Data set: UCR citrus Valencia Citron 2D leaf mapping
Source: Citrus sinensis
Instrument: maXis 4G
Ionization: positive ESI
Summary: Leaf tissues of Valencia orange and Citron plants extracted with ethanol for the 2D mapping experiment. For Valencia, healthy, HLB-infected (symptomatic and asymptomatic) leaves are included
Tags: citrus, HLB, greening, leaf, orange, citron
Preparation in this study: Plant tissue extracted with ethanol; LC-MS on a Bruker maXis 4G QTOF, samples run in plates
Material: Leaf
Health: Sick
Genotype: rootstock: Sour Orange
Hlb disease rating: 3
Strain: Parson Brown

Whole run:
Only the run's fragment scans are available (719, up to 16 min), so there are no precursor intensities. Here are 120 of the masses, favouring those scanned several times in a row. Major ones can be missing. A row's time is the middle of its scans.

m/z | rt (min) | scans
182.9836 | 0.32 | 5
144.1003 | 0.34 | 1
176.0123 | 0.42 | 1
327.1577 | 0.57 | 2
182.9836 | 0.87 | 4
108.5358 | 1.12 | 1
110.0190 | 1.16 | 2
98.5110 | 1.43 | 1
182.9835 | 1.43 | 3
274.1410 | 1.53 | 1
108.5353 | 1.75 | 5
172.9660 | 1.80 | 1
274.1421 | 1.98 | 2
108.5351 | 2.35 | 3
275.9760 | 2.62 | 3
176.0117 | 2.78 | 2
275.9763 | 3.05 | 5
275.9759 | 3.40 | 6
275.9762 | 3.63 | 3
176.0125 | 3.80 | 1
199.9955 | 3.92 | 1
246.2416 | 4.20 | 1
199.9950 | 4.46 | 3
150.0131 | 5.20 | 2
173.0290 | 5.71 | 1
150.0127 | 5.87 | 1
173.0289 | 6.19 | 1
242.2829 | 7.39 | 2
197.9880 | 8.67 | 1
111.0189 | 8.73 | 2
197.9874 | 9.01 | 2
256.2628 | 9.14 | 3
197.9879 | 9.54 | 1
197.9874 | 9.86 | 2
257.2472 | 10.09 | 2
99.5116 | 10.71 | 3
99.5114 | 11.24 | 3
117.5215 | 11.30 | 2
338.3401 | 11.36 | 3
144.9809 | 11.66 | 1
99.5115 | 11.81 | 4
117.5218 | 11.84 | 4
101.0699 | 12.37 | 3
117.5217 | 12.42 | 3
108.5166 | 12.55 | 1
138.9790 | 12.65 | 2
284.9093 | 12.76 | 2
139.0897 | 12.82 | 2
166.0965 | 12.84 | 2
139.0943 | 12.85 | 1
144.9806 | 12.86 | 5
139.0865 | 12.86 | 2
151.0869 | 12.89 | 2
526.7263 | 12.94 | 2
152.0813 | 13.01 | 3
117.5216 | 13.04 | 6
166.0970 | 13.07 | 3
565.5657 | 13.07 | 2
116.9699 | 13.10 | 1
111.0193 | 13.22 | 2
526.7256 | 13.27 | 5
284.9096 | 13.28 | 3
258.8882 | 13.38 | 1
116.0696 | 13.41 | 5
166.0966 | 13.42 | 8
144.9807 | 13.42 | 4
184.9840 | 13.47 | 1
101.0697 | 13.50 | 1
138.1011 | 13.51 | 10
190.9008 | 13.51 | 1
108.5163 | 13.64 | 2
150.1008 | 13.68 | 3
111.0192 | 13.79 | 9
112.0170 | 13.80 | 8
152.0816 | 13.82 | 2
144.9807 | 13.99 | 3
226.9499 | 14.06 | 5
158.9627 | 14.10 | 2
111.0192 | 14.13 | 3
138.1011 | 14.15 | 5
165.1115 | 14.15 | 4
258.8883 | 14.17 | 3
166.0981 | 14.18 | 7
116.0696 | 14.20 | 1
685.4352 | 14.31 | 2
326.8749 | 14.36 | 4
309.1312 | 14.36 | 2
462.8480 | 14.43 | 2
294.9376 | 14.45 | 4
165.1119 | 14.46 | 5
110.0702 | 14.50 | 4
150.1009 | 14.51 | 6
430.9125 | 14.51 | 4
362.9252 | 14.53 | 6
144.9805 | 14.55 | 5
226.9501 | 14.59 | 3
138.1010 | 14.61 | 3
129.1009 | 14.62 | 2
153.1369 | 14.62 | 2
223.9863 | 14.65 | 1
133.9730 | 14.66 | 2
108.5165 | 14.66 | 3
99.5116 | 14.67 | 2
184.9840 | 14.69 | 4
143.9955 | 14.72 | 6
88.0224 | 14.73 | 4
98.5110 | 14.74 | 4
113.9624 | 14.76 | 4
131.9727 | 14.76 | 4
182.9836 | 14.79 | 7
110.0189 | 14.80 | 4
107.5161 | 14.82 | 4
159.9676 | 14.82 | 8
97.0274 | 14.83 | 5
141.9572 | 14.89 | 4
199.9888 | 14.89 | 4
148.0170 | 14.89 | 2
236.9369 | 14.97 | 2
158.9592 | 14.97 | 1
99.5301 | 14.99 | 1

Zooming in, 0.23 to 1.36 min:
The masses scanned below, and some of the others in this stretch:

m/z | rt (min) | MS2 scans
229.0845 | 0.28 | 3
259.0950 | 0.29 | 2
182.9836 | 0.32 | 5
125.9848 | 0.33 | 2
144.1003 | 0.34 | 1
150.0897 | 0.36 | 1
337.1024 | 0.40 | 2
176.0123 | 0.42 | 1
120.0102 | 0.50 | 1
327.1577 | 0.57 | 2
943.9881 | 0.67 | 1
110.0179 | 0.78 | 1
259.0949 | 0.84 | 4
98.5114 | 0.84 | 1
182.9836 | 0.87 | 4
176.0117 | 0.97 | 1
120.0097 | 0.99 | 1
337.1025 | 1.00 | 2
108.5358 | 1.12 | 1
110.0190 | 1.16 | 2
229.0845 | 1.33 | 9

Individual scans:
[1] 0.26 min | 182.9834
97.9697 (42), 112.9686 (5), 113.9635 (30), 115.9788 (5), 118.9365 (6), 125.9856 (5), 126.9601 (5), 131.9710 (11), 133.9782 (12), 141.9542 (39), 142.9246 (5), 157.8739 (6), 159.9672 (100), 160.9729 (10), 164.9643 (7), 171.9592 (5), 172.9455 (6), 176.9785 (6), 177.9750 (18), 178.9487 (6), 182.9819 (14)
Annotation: Reads as inorganic or metal-containing ion. Estimated probability 0.80.

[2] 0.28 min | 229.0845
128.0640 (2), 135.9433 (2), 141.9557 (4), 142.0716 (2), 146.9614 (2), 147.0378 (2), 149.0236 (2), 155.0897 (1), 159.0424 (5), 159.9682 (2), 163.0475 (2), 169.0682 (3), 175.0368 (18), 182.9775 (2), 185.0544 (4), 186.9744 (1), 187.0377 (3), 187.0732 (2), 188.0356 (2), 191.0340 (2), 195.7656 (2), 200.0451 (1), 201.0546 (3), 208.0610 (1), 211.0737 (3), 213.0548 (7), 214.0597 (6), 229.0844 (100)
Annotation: Tentative composition C14H13O3+.

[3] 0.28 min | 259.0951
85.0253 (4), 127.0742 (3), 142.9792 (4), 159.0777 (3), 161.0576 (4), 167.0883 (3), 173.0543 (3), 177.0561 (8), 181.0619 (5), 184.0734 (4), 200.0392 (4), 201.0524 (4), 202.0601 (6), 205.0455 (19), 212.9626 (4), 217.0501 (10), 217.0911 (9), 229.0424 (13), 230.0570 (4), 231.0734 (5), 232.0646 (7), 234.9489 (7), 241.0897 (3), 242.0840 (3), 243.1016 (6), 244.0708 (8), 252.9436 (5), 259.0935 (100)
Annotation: The ion is C15H15O4+. A better scan would help confirm this.

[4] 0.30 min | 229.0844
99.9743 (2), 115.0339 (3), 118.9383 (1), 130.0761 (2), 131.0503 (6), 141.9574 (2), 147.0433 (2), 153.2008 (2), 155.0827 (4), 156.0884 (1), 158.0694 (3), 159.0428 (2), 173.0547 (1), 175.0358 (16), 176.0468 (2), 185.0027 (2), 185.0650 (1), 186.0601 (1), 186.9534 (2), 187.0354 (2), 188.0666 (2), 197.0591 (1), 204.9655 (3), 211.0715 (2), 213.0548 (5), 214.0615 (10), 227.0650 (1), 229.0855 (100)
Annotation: The ion is C14H13O3+. A better scan would help confirm this.

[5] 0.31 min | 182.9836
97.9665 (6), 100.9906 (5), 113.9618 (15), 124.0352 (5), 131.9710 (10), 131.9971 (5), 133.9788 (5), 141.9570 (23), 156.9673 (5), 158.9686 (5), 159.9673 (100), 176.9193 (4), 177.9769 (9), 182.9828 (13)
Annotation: Reads as inorganic or metal-containing ion. Estimated probability 0.80.

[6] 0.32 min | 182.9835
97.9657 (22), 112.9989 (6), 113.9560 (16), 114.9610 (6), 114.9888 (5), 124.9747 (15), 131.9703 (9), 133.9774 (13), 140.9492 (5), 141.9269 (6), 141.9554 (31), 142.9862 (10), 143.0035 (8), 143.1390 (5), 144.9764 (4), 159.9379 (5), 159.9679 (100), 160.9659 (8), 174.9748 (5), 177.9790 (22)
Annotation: Reads as inorganic or metal-containing ion. A better scan would help confirm this. Estimated probability 0.78.

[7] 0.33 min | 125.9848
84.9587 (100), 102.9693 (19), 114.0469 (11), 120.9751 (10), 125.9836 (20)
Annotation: Probably not a sample metabolite as such: calcium adduct ion, CaC3H4NO2+. Estimated probability 0.89.

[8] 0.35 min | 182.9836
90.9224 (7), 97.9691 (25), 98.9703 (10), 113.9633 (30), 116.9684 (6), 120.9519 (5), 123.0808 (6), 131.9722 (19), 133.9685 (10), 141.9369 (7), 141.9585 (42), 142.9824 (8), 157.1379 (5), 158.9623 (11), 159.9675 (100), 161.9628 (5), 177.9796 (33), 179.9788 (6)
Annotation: Reads as inorganic or metal-containing ion. Estimated probability 0.80.

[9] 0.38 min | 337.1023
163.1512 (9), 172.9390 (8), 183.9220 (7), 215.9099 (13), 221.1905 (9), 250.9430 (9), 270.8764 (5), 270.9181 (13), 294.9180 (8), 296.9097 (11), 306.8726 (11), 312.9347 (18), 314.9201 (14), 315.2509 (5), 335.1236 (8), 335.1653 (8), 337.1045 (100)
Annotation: Tentative composition C16H21N2O2S2+. A better scan would help confirm this.

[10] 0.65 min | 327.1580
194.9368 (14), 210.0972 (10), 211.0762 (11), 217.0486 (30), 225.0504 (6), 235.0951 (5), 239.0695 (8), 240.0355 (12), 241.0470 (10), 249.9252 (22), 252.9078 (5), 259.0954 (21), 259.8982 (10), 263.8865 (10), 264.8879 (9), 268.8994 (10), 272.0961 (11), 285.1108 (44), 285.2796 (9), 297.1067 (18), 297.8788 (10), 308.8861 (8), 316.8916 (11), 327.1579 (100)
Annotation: Ion C20H23O4+, likely [M+H]+ of C20H22O4; structure open.

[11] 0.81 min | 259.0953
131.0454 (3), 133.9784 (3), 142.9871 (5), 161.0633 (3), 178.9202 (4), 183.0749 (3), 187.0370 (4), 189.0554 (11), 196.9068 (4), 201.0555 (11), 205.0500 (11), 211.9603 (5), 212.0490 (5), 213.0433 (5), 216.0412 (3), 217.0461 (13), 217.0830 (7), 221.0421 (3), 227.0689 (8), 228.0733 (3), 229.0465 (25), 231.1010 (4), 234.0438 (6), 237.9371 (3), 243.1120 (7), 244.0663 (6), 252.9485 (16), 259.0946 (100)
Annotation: The ion is C15H15O4+. A better scan would help confirm this.

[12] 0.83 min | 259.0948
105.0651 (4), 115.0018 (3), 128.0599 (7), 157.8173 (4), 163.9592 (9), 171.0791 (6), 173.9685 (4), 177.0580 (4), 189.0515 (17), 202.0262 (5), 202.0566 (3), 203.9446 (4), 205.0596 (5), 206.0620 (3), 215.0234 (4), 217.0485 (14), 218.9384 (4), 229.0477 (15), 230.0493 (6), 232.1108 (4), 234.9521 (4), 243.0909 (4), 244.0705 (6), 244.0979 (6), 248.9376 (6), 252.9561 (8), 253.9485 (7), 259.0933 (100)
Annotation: Losses from the precursor: C3H6 to 217.0485. No confident formula. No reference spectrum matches.

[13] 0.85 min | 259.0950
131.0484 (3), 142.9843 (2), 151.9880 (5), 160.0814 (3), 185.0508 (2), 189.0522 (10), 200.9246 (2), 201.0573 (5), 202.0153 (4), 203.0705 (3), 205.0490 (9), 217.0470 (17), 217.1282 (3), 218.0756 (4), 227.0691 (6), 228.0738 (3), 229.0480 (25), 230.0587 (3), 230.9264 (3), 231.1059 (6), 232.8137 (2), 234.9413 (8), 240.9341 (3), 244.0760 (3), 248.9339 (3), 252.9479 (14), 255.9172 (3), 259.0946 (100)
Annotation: Tentative composition C15H15O4+.

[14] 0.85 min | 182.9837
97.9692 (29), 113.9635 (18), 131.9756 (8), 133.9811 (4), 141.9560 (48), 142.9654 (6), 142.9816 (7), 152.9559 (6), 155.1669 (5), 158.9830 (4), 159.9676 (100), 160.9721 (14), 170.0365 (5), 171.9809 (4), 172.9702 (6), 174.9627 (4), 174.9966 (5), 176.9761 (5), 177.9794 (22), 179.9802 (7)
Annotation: Reads as inorganic or metal-containing ion. Estimated probability 0.80.

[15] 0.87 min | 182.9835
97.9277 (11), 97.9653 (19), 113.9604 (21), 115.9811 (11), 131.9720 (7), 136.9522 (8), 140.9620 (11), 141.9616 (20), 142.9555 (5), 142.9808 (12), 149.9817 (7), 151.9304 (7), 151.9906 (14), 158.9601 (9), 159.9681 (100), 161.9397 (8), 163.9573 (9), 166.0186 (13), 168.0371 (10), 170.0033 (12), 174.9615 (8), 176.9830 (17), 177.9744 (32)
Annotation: Reads as inorganic or metal-containing ion. A better scan would help confirm this. Estimated probability 0.78.

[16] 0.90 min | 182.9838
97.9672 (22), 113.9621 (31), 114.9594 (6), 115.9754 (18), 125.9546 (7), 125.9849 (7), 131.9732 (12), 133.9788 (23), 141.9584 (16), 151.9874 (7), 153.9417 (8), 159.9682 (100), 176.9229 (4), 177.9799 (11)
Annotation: Reads as inorganic or metal-containing ion. Estimated probability 0.80.

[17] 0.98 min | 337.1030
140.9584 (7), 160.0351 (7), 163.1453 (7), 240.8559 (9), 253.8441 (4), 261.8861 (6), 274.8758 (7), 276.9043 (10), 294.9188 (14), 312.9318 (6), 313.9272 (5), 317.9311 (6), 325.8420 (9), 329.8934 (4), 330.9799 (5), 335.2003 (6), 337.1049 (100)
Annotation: Tentative composition C18H18NaO5+. This ion alone may not settle the call.

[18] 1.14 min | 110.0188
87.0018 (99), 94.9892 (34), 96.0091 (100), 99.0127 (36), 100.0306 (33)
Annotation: Reads as inorganic or metal-containing ion. A better scan would help confirm this. Estimated probability 0.80.

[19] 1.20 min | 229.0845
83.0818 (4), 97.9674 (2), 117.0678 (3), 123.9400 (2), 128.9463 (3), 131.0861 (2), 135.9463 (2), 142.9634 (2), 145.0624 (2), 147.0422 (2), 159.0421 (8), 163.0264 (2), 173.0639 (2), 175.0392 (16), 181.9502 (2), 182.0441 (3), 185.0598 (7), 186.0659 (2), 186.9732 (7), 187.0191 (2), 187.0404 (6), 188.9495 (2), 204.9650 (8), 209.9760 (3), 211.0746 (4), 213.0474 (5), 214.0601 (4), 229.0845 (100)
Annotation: Tentative composition C14H13O3+.

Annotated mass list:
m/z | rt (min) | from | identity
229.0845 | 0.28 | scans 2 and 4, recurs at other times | tentatively C14H13O3+ (perhaps background, or a peak's tail)
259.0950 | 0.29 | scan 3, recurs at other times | probably C15H15O4+ (perhaps background, or a peak's tail)
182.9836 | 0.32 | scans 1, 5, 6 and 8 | probably an inorganic or metal-containing ion
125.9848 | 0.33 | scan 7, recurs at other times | probably a calcium adduct ion (perhaps background, or a peak's tail)
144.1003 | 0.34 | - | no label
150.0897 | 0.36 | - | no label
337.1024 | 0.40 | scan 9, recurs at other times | tentatively C16H21N2O2S2+ (perhaps background, or a peak's tail)
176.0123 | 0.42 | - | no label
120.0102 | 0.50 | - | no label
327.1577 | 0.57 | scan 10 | probably C20H22O4 [M+H]+
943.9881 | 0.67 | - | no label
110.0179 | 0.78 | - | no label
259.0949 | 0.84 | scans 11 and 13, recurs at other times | probably C15H15O4+ (perhaps background, or a peak's tail)
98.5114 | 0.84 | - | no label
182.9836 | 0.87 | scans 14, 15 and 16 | probably an inorganic or metal-containing ion
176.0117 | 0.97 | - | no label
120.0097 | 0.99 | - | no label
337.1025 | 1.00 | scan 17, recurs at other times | tentatively C18H18NaO5+ (perhaps background, or a peak's tail)
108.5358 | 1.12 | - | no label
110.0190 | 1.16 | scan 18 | probably an inorganic or metal-containing ion
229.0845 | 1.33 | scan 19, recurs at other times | tentatively C14H13O3+ (perhaps background, or a peak's tail)